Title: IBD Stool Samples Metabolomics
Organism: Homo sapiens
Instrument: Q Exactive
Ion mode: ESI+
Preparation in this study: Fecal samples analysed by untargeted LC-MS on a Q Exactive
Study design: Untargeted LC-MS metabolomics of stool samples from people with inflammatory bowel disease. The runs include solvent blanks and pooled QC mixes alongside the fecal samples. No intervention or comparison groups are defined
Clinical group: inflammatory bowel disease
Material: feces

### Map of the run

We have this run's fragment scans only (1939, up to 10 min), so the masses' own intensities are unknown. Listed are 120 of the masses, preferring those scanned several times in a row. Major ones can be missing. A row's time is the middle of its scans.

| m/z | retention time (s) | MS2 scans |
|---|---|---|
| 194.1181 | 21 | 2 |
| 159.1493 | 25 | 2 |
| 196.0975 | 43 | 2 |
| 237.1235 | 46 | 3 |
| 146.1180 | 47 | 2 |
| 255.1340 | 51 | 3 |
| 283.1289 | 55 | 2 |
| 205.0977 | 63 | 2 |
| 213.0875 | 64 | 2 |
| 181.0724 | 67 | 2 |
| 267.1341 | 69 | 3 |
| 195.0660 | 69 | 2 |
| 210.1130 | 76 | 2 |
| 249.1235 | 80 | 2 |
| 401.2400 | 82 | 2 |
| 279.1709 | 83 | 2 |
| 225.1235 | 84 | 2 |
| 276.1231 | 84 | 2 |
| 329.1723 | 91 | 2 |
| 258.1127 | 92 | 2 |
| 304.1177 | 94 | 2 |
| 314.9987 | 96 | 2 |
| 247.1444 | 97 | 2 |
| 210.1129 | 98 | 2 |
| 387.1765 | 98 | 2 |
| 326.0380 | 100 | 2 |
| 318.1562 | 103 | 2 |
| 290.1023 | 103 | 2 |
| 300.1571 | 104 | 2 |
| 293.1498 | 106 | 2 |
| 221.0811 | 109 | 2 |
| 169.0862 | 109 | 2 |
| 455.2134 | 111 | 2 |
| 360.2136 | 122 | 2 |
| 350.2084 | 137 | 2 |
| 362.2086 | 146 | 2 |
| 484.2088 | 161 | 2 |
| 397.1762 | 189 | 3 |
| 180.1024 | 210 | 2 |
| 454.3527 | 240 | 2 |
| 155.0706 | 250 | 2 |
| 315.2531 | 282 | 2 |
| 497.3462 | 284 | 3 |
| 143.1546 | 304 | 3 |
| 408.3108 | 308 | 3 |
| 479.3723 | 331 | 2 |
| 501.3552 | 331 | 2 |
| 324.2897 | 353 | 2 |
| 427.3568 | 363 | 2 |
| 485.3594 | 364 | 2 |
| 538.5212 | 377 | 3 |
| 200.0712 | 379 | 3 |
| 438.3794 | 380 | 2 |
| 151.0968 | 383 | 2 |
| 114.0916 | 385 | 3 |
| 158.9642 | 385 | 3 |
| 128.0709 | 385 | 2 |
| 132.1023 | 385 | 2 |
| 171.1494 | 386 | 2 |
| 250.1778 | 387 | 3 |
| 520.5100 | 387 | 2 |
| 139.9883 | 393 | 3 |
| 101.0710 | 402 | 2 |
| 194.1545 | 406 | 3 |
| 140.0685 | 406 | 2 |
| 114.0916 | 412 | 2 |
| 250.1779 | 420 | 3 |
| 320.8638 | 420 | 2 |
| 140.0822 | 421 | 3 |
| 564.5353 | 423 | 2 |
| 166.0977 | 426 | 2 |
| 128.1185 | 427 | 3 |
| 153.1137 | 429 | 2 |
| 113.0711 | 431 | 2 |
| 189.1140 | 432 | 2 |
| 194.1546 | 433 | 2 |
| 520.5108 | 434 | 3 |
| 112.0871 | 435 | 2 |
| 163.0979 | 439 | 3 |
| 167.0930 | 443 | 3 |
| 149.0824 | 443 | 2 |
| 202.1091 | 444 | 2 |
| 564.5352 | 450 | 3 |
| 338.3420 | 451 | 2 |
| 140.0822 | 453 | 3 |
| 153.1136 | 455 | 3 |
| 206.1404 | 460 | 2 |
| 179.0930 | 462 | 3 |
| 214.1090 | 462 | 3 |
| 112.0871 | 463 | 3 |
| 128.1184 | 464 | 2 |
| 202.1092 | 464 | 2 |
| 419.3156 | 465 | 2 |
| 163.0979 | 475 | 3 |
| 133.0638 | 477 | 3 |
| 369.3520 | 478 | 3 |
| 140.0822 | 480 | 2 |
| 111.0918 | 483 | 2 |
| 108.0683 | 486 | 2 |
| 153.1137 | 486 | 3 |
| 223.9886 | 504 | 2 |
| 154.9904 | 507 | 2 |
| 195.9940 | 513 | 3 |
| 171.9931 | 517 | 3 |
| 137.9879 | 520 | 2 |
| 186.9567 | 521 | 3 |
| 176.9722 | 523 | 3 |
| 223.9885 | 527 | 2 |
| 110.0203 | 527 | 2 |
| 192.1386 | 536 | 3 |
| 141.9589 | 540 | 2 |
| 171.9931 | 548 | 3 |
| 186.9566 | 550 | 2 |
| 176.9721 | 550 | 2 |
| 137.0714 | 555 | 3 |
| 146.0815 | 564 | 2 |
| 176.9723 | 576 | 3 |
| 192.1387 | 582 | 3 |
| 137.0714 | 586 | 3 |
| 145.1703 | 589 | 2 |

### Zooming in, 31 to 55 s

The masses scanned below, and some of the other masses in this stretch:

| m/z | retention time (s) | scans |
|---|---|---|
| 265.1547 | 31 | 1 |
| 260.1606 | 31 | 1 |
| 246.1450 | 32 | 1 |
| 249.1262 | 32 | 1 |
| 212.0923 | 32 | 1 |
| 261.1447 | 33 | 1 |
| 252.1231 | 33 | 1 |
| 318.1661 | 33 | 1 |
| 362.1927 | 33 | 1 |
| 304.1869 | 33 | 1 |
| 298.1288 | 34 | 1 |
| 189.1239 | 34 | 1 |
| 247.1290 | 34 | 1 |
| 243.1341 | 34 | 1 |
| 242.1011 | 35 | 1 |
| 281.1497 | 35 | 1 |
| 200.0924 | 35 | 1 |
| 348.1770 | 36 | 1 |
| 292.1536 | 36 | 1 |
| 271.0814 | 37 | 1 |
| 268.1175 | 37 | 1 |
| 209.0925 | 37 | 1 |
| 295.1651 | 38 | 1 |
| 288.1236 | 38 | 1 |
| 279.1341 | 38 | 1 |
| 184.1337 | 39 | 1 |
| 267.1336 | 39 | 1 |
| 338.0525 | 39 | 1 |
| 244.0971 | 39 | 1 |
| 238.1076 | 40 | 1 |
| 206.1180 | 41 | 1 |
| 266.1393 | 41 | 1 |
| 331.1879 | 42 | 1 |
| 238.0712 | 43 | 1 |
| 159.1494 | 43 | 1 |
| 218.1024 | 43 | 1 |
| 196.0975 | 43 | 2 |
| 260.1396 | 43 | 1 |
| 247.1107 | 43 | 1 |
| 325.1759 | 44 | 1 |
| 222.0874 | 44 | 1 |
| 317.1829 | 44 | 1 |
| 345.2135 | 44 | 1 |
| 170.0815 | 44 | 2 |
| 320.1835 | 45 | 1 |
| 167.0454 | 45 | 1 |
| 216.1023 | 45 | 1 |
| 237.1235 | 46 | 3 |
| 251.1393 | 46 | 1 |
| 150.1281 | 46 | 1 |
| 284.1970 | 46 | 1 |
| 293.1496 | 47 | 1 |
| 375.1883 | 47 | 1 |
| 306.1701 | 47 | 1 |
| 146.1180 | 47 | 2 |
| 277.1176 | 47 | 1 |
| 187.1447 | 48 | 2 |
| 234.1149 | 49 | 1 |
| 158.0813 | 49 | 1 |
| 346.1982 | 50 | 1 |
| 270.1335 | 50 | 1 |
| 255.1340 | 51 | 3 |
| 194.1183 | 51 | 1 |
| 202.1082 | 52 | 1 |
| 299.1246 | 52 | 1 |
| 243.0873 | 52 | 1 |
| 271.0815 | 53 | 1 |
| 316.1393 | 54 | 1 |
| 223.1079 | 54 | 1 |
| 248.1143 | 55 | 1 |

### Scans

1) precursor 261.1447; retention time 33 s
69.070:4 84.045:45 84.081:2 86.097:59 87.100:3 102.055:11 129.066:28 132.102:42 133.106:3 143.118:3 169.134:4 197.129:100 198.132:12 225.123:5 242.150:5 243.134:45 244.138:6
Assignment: C11H21N2O5+; most likely C11H20N2O5 as [M+H]+. No structure assigned. Confidence 0.99.
Candidates for C11H20N2O5 [M+H]+, with the chance of each:
glutamylisoleucine, CCC(C)C(NC(=O)C(N)CCC(=O)O)C(=O)O: 0.43
Glu-Leu, CC(C)CC(NC(=O)C(N)CCC(=O)O)C(=O)O: 0.03
gamma-Glu-Ile, CCC(C)C(NC(=O)CCC(N)C(=O)O)C(=O)O: 0.03
none of these: 0.51
Peaks:
243.134 C11H19N2O4+ (H2O lost)
225.123 C11H17N2O3+ (2 H2O lost)
197.129 C10H17N2O2+ (CH2O2 + H2O lost)
132.102 C6H14NO2+
129.066 C5H9N2O2+
102.055 C4H8NO2+
86.097 C5H12N+
84.045 C4H6NO+

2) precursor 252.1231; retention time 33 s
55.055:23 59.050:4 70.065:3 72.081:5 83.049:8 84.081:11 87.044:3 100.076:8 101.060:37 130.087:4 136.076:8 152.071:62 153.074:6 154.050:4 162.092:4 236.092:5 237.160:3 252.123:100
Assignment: Composition C13H18NO4+; not identified further. Confidence 1.00.
Peaks:
252.123 precursor
236.092 C12H14NO4+ (CH4 lost)
162.092 C10H12NO+ (C3H6O3 lost)
154.050 C7H8NO3+ (C6H10O lost)
152.071 C8H10NO2+
136.076 C8H10NO+
130.087 C6H12NO2+
101.060 C5H9O2+
100.076 C5H10NO+
87.044 C4H7O2+
84.081 C5H10N+
83.049 C5H7O+
72.081 C4H10N+
70.065 C4H8N+
59.050 C3H7O+
55.055 C4H7+

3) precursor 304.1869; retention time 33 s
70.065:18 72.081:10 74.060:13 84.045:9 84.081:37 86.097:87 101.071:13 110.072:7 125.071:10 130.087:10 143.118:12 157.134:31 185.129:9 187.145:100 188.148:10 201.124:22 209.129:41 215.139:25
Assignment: C13H26N3O5+; most likely C13H25N3O5 as [M+H]+. No structure assigned. Confidence 0.95.
Candidates for C13H25N3O5 [M+H]+, with the chance of each:
Ile-Ala-Thr, CCC(C)C(N)C(=O)NC(C)C(=O)NC(C(=O)O)C(C)O: 0.23
Leu-Ala-Thr, CC(C)CC(N)C(=O)NC(C)C(=O)NC(C(=O)O)C(C)O: 0.06
none of these: 0.71
Peaks:
215.139 C10H19N2O3+ (C3H7NO2 lost)
209.129 C11H17N2O2+
201.124 C9H17N2O3+
187.145 C9H19N2O2+
185.129 C9H17N2O2+
157.134 C8H17N2O+
143.118 C7H15N2O+
130.087 C6H12NO2+
125.071 C6H9N2O+
110.072 C5H8N3+
101.071 C4H9N2O+
86.097 C5H12N+
84.081 C5H10N+
84.045 C4H6NO+
74.060 C3H8NO+
72.081 C4H10N+
70.065 C4H8N+

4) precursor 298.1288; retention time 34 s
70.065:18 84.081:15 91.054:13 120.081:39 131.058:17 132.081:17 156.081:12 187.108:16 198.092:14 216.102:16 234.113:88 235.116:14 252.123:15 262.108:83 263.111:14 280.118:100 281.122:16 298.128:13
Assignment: C14H20NO6+; most likely C14H19NO6 as [M+H]+. No structure assigned. Confidence 0.95.
Candidates for C14H19NO6 [M+H]+, with the chance of each:
O=C(O)C(Cc1ccccc1)NCC1(O)OCC(O)C1O: 0.24
O=C(O)C(Cc1ccccc1)NCC(=O)C(O)C(O)CO: 0.19
none of these: 0.57
Peaks:
298.128 precursor
280.118 C14H18NO5+ (H2O lost)
262.108 C14H16NO4+ (2 H2O lost)
252.123 C13H18NO4+ (CH2O2 lost)
234.113 C13H16NO3+ (CH2O2 + H2O lost)
216.102 C13H14NO2+
198.092 C13H12NO+
156.081 C11H10N+
132.081 C9H10N+
120.081 C8H10N+
91.054 C7H7+
84.081 C5H10N+
70.065 C4H8N+

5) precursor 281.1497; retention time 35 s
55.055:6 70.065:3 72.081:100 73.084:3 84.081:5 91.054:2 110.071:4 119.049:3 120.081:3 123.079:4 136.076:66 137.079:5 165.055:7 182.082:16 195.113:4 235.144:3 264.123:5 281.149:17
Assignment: Tentative: Val-Tyr (C14H20N2O4, [M+H]+), CC(C)C(N)C(=O)NC(Cc1ccc(O)cc1)C(=O)O, or a close isomer.
Peaks:
281.149 precursor
235.144 C13H19N2O2+ (CH2O2 lost)
182.082 C9H12NO3+ (C5H9NO lost)
165.055 C9H9O3+
136.076 C8H10NO+
119.049 C8H7O+
91.054 C7H7+
72.081 C4H10N+
55.055 C4H7+

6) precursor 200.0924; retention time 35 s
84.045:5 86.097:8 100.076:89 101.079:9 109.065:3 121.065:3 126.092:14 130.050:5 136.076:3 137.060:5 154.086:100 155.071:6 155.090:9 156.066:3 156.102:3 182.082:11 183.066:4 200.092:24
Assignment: Composition C9H14NO4+; not identified further. Confidence 0.99.
Peaks:
200.092 precursor
183.066 C9H11O4+ (NH3 lost)
182.082 C9H12NO3+ (H2O lost)
155.071 C8H11O3+ (CH3NO lost)
154.086 C8H12NO2+ (CH2O2 lost)
137.060 C8H9O2+ (CH5NO2 lost)
130.050 C5H8NO3+ (C4H6O lost)
126.092 C7H12NO+ (C2H2O3 lost)
100.076 C5H10NO+
86.097 C5H12N+
84.045 C4H6NO+

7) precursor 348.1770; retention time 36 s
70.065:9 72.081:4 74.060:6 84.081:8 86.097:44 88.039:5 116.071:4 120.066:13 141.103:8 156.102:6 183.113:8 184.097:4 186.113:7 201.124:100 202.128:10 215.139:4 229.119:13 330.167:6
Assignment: C14H26N3O7+; most likely C14H25N3O7 as [M+H]+. No structure assigned. Confidence 0.99. Likely class: Polypeptides.
Peaks:
330.167 C14H24N3O6+ (H2O lost)
229.119 C10H17N2O4+
215.139 C10H19N2O3+
201.124 C9H17N2O3+
186.113 C9H16NO3+
183.113 C9H15N2O2+
156.102 C8H14NO2+
141.103 C7H13N2O+
120.066 C4H10NO3+
88.039 C3H6NO2+
86.097 C5H12N+
84.081 C5H10N+
74.060 C3H8NO+
70.065 C4H8N+

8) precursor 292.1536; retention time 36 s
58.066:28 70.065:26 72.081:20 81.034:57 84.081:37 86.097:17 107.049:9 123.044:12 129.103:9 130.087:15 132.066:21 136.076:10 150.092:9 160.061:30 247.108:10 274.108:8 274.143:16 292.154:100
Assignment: Best ion formula, uncertain: C16H22NO4+. Confidence 0.86.
Peaks:
292.154 precursor
274.143 C16H20NO3+ (H2O lost)
160.061 C6H10NO4+
150.092 C9H12NO+
136.076 C8H10NO+
132.066 C5H10NO3+
130.087 C6H12NO2+
123.044 C7H7O2+
107.049 C7H7O+
86.097 C5H12N+
84.081 C5H10N+
81.034 C5H5O+
72.081 C4H10N+
70.065 C4H8N+
58.066 C3H8N+

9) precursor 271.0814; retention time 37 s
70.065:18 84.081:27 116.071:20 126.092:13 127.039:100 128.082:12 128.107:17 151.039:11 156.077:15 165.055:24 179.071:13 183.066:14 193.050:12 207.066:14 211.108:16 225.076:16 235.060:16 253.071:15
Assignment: Neutral losses: H2O to 253.071, 2 H2O to 235.060, CH2O2 to 225.076, CH2O2 + H2O to 207.066. By mass alone: 156.077 C6H10N3O2+, 128.082 C5H10N3O+, 127.039 C6H7O3+, 116.071 C5H10NO2+, 84.081 C5H10N+, 70.065 C4H8N+. Often a marker: 84.081 (lysine or pipecolate immonium), 70.065 (proline immonium); isomers are possible. Formula: undetermined. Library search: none.

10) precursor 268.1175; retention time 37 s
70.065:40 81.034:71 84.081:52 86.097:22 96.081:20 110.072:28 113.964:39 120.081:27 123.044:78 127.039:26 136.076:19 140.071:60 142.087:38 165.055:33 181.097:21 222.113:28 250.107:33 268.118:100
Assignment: Best ion formula, uncertain: C13H18NO5+. Confidence 0.57.
Peaks:
268.118 precursor
250.107 C13H16NO4+ (H2O lost)
222.113 C12H16NO3+ (CH2O2 lost)
165.055 C9H9O3+
142.087 C7H12NO2+
140.071 C7H10NO2+
136.076 C8H10NO+
127.039 C6H7O3+
123.044 C7H7O2+
120.081 C8H10N+
96.081 C6H10N+
86.097 C5H12N+
84.081 C5H10N+
81.034 C5H5O+
70.065 C4H8N+

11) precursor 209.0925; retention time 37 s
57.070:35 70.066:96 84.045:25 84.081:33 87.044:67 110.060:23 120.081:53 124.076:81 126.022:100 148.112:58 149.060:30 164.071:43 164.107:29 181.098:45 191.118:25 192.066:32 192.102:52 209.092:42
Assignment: Best ion formula, uncertain: C10H13N2O3+. Confidence 0.84.
Peaks:
209.092 precursor
192.066 C10H10NO3+ (NH3 lost)
181.098 C9H13N2O2+ (CO lost)
164.071 C9H10NO2+ (CH3NO lost)
149.060 C9H9O2+ (CH4N2O lost)
124.076 C7H10NO+ (C3H3NO2 lost)
120.081 C8H10N+ (C2H3NO3 lost)
110.060 C6H8NO+ (C4H5NO2 lost)
87.044 C4H7O2+
84.081 C5H10N+
84.045 C4H6NO+
70.066 C4H8N+
57.070 C4H9+

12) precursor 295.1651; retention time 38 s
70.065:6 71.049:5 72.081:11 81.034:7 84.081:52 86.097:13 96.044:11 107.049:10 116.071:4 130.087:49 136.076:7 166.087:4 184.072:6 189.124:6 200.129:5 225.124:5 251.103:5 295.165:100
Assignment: Composition C15H23N2O4+; not identified further. Confidence 0.92.
Peaks:
295.165 precursor
251.103 C12H15N2O4+ (C3H8 lost)
225.124 C11H17N2O3+ (C4H6O lost)
200.129 C10H18NO3+ (C5H5NO lost)
189.124 C8H17N2O3+
166.087 C9H12NO2+
136.076 C8H10NO+
130.087 C6H12NO2+
116.071 C5H10NO2+
107.049 C7H7O+
96.044 C5H6NO+
86.097 C5H12N+
84.081 C5H10N+
81.034 C5H5O+
72.081 C4H10N+
71.049 C4H7O+
70.065 C4H8N+

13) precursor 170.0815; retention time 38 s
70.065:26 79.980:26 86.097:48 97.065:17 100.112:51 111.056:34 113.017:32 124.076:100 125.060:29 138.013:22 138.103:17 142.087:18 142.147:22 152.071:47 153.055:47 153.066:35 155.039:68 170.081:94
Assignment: Composition C8H12NO3+; not identified further. Confidence 0.99.
Peaks:
170.081 precursor
153.055 C8H9O3+ (NH3 lost)
152.071 C8H10NO2+ (H2O lost)
142.087 C7H12NO2+ (CO lost)
125.060 C7H9O2+ (CH3NO lost)
124.076 C7H10NO+ (CH2O2 lost)
97.065 C6H9O+ (C2H3NO2 lost)
86.097 C5H12N+ (C3O3 lost)
70.065 C4H8N+

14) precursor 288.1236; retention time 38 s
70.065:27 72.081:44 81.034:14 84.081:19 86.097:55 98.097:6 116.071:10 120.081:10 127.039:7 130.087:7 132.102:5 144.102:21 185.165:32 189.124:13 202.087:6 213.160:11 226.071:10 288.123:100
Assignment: Best ion formula, uncertain: C16H18NO4+. Confidence 0.63.
Peaks:
288.123 precursor
202.087 C12H12NO2+ (C4H6O2 lost)
130.087 C6H12NO2+
127.039 C6H7O3+
120.081 C8H10N+
116.071 C5H10NO2+
98.097 C6H12N+
86.097 C5H12N+
84.081 C5H10N+
81.034 C5H5O+
72.081 C4H10N+
70.065 C4H8N+

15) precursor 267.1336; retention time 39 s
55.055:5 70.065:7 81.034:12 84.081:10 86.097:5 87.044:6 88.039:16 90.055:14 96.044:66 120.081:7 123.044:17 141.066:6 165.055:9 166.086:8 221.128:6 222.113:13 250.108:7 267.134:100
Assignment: C13H19N2O4+; most likely C13H18N2O4 as [M+H]+. No structure assigned. Confidence 0.76.
Candidates for C13H18N2O4 [M+H]+, with the chance of each:
2-(4-aminobutanoylamino)-3-(4-hydroxyphenyl)propanoic acid, NCCCC(=O)NC(Cc1ccc(O)cc1)C(=O)O: 0.41
CC(CC(N)=O)NC(Cc1ccc(O)cc1)C(=O)O: 0.14
none of these: 0.45
Peaks:
267.134 precursor
250.108 C13H16NO4+ (NH3 lost)
222.113 C12H16NO3+ (CH3NO lost)
221.128 C12H17N2O2+ (CH2O2 lost)
166.086 C9H12NO2+
165.055 C9H9O3+
141.066 C6H9N2O2+
123.044 C7H7O2+
120.081 C8H10N+
96.044 C5H6NO+
90.055 C3H8NO2+
88.039 C3H6NO2+
87.044 C4H7O2+
86.097 C5H12N+
84.081 C5H10N+
81.034 C5H5O+
70.065 C4H8N+
55.055 C4H7+

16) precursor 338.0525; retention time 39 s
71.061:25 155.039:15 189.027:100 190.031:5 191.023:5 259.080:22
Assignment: [M+H]+ of C8H15N7O2S3: famotidine, NC(N)=Nc1nc(CSCCC(N)=NS(N)(=O)=O)cs1. Confidence 0.95.
Candidates for C8H15N7O2S3 [M+H]+, with the chance of each:
famotidine, NC(N)=Nc1nc(CSCCC(N)=NS(N)(=O)=O)cs1: 0.95
none of these: 0.05
Peaks:
259.080 C8H15N6S2+ from *N=C(N)CCSCc1csc(N=C(N)N)n1
189.027 C5H9N4S2+ from *SCc1csc(N=C(N)N)n1
155.039 C5H7N4S+ from *Cc1csc(N=C(N)N)n1
71.061 C3H7N2+

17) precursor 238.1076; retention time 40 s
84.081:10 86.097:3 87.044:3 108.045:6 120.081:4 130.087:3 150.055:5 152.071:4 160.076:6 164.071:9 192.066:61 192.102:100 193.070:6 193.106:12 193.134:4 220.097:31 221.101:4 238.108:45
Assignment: C12H16NO4+; most likely C12H15NO4 as [M+H]+. No structure assigned. Confidence 0.93.
Peaks:
238.108 precursor
220.097 C12H14NO3+ (H2O lost)
192.102 C11H14NO2+ (CH2O2 lost)
192.066 C10H10NO3+ (C2H6O lost)
164.071 C9H10NO2+ (C3H6O2 lost)
160.076 C10H10NO+ (C2H6O3 lost)
150.055 C8H8NO2+ (C4H8O2 lost)
120.081 C8H10N+
108.045 C6H6NO+
84.081 C5H10N+

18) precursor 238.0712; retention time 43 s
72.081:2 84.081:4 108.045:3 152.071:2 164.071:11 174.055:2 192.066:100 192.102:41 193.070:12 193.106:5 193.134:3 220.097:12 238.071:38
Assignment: C11H12NO5+; most likely C11H11NO5 as [M+H]+. No structure assigned. Confidence 0.95.
Peaks:
238.071 precursor
192.066 C10H10NO3+ (CH2O2 lost)
164.071 C9H10NO2+ (C2H2O3 lost)

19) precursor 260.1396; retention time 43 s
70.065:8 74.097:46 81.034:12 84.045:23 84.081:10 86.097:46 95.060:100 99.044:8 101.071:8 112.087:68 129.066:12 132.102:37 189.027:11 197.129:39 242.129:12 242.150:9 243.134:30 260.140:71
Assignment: C14H18N3O2+; most likely C14H17N3O2 as [M+H]+. No structure assigned. Confidence 0.96.
Candidates for C14H17N3O2 [M+H]+, with the chance of each:
O=C(CCc1ccccc1O)NCCc1cnc[nH]1: 0.20
none of these: 0.80
Peaks:
260.140 precursor
242.129 C14H16N3O+ (H2O lost)
132.102 C6H14NO2+
129.066 C5H9N2O2+
112.087 C5H10N3+
101.071 C4H9N2O+
99.044 C5H7O2+
95.060 C5H7N2+
86.097 C5H12N+
84.081 C5H10N+
84.045 C4H6NO+
81.034 C5H5O+
74.097 C4H12N+
70.065 C4H8N+

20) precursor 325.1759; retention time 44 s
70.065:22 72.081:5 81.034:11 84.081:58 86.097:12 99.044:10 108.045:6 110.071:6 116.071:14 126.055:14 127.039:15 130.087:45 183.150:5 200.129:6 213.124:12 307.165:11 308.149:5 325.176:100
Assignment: Best ion formula, uncertain: C16H25N2O5+. Confidence 0.86.
Peaks:
325.176 precursor
308.149 C16H22NO5+ (NH3 lost)
307.165 C16H23N2O4+ (H2O lost)
213.124 C10H17N2O3+
200.129 C10H18NO3+
183.150 C10H19N2O+
130.087 C6H12NO2+
127.039 C6H7O3+
126.055 C6H8NO2+
116.071 C5H10NO2+
108.045 C6H6NO+
99.044 C5H7O2+
86.097 C5H12N+
84.081 C5H10N+
81.034 C5H5O+
72.081 C4H10N+
70.065 C4H8N+

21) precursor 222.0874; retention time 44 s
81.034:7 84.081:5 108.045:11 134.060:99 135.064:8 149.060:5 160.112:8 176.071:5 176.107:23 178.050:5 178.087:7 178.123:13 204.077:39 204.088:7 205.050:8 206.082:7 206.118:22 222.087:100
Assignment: Best ion formula, uncertain: C10H12N3O3+. Confidence 0.50.
Candidates for C10H11N3O3 [M+H]+, with the chance of each:
phorbatopsin B, NC1=NC(=O)C(C(O)c2ccc(O)cc2)N1: 0.10
none of these: 0.90
Peaks:
222.087 precursor
204.077 C10H10N3O2+ (H2O lost)
178.050 C9H8NO3+ (CH4N2 lost)
149.060 C9H9O2+ (CH3N3O lost)
134.060 C8H8NO+ (C2H4N2O2 lost)
108.045 C6H6NO+
81.034 C5H5O+

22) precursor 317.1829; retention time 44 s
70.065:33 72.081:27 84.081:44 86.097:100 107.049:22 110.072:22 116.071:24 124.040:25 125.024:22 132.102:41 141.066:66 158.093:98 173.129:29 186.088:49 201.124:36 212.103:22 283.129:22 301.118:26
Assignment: C13H25N4O5+; most likely C13H24N4O5 as [M+H]+. No structure assigned. Confidence 0.97.
Candidates for C13H24N4O5 [M+H]+, with the chance of each:
Asn-Ala-Ile, CCC(C)C(NC(=O)C(C)NC(=O)C(N)CC(N)=O)C(=O)O: 0.11
Asn-Ala-Leu, CC(C)CC(NC(=O)C(C)NC(=O)C(N)CC(N)=O)C(=O)O: 0.11
none of these: 0.78
Peaks:
212.103 C9H14N3O3+
201.124 C9H17N2O3+
186.088 C7H12N3O3+
173.129 C8H17N2O2+
158.093 C6H12N3O2+
141.066 C6H9N2O2+
132.102 C6H14NO2+
125.024 C6H5O3+
124.040 C6H6NO2+
116.071 C5H10NO2+
110.072 C5H8N3+
107.049 C7H7O+
86.097 C5H12N+
84.081 C5H10N+
72.081 C4H10N+
70.065 C4H8N+

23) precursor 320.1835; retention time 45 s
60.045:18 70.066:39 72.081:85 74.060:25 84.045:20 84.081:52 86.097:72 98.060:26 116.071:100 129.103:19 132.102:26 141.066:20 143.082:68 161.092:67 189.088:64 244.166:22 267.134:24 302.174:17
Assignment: C13H26N3O6+; most likely C13H25N3O6 as [M+H]+. No structure assigned. Confidence 0.96. Likely class: Carboxylic acids and derivatives.
Candidates for C13H25N3O6 [M+H]+, with the chance of each:
Ser-Thr-Ile, CCC(C)C(NC(=O)C(NC(=O)C(N)CO)C(C)O)C(=O)O: 0.11
Ser-Thr-Leu, CC(C)CC(NC(=O)C(NC(=O)C(N)CO)C(C)O)C(=O)O: 0.09
none of these: 0.80
Peaks:
267.134 C13H19N2O4+ (2 H2O + NH3 lost)
244.166 C11H22N3O3+ (C2H4O3 lost)
189.088 C7H13N2O4+
161.092 C6H13N2O3+
143.082 C6H11N2O2+
141.066 C6H9N2O2+
132.102 C6H14NO2+
129.103 C6H13N2O+
116.071 C5H10NO2+
98.060 C5H8NO+
86.097 C5H12N+
84.081 C5H10N+
84.045 C4H6NO+
74.060 C3H8NO+
72.081 C4H10N+
70.066 C4H8N+
60.045 C2H6NO+

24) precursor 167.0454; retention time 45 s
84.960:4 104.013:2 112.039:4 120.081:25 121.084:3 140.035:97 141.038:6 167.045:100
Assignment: C7H7N2O3+; most likely C7H6N2O3 as [M+H]+. No structure assigned. Confidence 1.00.
Peaks:
167.045 precursor
140.035 C6H6NO3+ (HCN lost)
112.039 C5H6NO2+ (C2HNO lost)

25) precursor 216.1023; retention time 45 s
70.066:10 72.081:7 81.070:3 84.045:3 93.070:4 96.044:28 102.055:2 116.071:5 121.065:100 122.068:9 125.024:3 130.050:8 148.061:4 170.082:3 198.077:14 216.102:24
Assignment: Composition C13H14NO2+; not identified further. Confidence 1.00.
Peaks:
216.102 precursor
121.065 C8H9O+ (C5H5NO lost)
116.071 C5H10NO2+
96.044 C5H6NO+
70.066 C4H8N+

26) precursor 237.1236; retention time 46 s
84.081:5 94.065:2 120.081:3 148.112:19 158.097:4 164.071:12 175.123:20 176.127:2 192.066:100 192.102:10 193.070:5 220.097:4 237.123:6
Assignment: Composition C12H17N2O3+; not identified further. Confidence 0.98.
Peaks:
237.123 precursor
192.102 C11H14NO2+ (CH3NO lost)
192.066 C10H10NO3+ (C2H7N lost)
175.123 C11H15N2+ (CH2O3 lost)
164.071 C9H10NO2+ (C3H7NO lost)
158.097 C11H12N+ (CH5NO3 lost)
148.112 C10H14N+ (C2H3NO3 lost)
84.081 C5H10N+

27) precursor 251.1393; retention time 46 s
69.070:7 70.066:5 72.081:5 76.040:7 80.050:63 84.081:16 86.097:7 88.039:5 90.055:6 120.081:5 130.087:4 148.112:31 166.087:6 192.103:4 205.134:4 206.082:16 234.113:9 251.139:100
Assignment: Composition C13H19N2O3+; not identified further. Confidence 0.93.
Peaks:
251.139 precursor
234.113 C13H16NO3+ (NH3 lost)
206.082 C11H12NO3+ (C2H7N lost)
205.134 C12H17N2O+ (CH2O2 lost)
192.103 C11H14NO2+ (C2H5NO lost)
166.087 C9H12NO2+ (C4H7NO lost)
148.112 C10H14N+
130.087 C6H12NO2+
120.081 C8H10N+
90.055 C3H8NO2+
88.039 C3H6NO2+
86.097 C5H12N+
84.081 C5H10N+
80.050 C5H6N+
76.040 C2H6NO2+
72.081 C4H10N+
70.066 C4H8N+
69.070 C5H9+

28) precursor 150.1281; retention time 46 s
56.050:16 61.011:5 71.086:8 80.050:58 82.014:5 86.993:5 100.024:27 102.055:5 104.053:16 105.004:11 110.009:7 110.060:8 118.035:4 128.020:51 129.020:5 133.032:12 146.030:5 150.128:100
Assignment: Best ion formula, uncertain: C10H16N+. This spectrum alone may not be enough to confirm it.

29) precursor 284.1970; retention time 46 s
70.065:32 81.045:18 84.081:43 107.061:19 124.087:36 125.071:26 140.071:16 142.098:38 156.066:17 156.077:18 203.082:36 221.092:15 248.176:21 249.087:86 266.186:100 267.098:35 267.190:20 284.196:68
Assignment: C14H26N3O3+; most likely C14H25N3O3 as [M+H]+. No structure assigned. A better scan would help confirm this. Confidence 0.83.
Peaks:
284.196 precursor
266.186 C14H24N3O2+ (H2O lost)
248.176 C14H22N3O+ (2 H2O lost)
156.077 C6H10N3O2+
156.066 C7H10NO3+
142.098 C6H12N3O+
140.071 C7H10NO2+
125.071 C6H9N2O+
124.087 C6H10N3+
107.061 C6H7N2+
84.081 C5H10N+
81.045 C4H5N2+
70.065 C4H8N+

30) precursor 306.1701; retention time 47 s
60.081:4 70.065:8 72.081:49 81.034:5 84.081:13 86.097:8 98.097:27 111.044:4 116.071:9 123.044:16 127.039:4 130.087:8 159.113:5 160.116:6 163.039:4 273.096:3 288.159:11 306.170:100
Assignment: Best ion formula, uncertain: C17H24NO4+. A better scan would help confirm this. Confidence 0.84.
Peaks:
306.170 precursor
288.159 C17H22NO3+ (H2O lost)
163.039 C9H7O3+
130.087 C6H12NO2+
127.039 C6H7O3+
123.044 C7H7O2+
116.071 C5H10NO2+
111.044 C6H7O2+
98.097 C6H12N+
86.097 C5H12N+
84.081 C5H10N+
81.034 C5H5O+
72.081 C4H10N+
70.065 C4H8N+
60.081 C3H10N+

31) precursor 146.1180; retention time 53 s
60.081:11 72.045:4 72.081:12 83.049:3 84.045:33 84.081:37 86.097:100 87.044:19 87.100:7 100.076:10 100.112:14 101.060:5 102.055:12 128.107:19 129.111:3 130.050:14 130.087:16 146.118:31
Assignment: Composition C7H16NO2+; not identified further. Confidence 1.00.
Peaks:
146.118 precursor
130.087 C6H12NO2+ (CH4 lost)
128.107 C7H14NO+ (H2O lost)
102.055 C4H8NO2+ (C3H8 lost)
101.060 C5H9O2+ (C2H7N lost)
100.112 C6H14N+ (CH2O2 lost)
100.076 C5H10NO+ (C2H6O lost)
87.044 C4H7O2+ (C3H9N lost)
86.097 C5H12N+ (C2H4O2 lost)
84.081 C5H10N+ (C2H6O2 lost)
84.045 C4H6NO+
72.081 C4H10N+ (C3H6O2 lost)
60.081 C3H10N+ (C4H6O2 lost)

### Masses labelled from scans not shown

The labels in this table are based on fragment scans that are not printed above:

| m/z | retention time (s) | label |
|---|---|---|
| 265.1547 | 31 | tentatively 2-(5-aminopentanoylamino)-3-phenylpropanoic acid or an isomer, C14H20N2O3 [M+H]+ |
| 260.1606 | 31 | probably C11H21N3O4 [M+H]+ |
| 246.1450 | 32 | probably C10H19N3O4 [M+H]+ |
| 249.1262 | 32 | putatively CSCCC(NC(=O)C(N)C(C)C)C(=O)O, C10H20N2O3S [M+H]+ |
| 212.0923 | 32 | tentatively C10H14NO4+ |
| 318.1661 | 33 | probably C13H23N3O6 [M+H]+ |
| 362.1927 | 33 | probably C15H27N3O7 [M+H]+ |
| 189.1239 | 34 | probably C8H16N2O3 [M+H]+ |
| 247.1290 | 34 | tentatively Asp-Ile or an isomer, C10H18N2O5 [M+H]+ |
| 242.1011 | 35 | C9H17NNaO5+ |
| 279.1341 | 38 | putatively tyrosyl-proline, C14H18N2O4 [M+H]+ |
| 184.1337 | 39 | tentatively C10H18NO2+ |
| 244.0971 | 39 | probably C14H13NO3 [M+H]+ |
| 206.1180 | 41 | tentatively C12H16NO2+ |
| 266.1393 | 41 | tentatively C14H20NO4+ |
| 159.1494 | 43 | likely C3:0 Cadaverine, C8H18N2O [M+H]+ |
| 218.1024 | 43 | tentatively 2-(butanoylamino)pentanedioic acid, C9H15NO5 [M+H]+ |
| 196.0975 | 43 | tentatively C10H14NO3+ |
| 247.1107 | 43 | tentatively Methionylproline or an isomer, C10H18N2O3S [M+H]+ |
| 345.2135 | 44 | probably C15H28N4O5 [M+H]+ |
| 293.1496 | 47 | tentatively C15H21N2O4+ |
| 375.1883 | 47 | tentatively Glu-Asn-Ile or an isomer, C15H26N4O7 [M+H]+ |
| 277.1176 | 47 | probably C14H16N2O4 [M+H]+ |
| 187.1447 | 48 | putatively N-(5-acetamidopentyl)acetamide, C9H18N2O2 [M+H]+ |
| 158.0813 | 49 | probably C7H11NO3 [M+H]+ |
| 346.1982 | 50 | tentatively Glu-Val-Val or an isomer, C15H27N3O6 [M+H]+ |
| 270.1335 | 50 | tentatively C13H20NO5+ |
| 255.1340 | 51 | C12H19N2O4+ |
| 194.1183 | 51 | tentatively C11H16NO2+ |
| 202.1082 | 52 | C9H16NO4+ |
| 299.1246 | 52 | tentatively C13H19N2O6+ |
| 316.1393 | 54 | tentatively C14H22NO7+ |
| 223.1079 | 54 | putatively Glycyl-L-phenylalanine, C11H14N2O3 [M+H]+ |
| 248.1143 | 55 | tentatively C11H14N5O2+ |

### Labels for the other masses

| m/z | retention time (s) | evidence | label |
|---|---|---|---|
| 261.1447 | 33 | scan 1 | probably C11H20N2O5 [M+H]+ |
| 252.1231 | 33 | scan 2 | C13H18NO4+ |
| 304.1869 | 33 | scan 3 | probably C13H25N3O5 [M+H]+ |
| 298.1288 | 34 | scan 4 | probably C14H19NO6 [M+H]+ |
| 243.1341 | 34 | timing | probably [M+H-H2O]+ of the molecule that gives 261.1447 (C11H20N2O5) |
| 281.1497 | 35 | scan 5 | tentatively Val-Tyr or an isomer, C14H20N2O4 [M+H]+ |
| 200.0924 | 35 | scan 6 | C9H14NO4+ |
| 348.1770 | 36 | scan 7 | probably C14H25N3O7 [M+H]+ |
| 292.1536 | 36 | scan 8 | tentatively C16H22NO4+ |
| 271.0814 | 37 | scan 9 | unknown |
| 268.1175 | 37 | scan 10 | tentatively C13H18NO5+ |
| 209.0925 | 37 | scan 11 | tentatively C10H13N2O3+ |
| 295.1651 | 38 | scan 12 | C15H23N2O4+ |
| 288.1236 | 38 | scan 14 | tentatively C16H18NO4+ |
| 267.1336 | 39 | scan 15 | probably C13H18N2O4 [M+H]+ |
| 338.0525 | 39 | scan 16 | famotidine, C8H15N7O2S3 [M+H]+ |
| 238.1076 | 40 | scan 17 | probably C12H15NO4 [M+H]+ |
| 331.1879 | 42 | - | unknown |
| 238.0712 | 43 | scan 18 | probably C11H11NO5 [M+H]+ |
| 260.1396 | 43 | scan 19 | probably C14H17N3O2 [M+H]+ |
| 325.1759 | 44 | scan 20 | tentatively C16H25N2O5+ |
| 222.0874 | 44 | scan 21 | tentatively C10H12N3O3+ |
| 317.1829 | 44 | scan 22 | probably C13H24N4O5 [M+H]+ |
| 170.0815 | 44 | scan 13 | C8H12NO3+ |
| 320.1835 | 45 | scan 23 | probably C13H25N3O6 [M+H]+ |
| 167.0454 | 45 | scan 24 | probably C7H6N2O3 [M+H]+ |
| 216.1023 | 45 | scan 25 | C13H14NO2+ |
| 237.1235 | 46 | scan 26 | C12H17N2O3+ |
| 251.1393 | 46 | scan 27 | C13H19N2O3+ |
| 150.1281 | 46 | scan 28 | tentatively C10H16N+ |
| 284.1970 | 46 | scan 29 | probably C14H25N3O3 [M+H]+ |
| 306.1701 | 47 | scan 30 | tentatively C17H24NO4+ |
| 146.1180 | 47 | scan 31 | C7H16NO2+ |
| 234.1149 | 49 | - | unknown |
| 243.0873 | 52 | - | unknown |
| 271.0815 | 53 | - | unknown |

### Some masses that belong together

- At 33 s, 2 masses probably come from one molecule, C11H20N2O5: 261.1447 [M+H]+ and 243.1341 [M+H-H2O]+.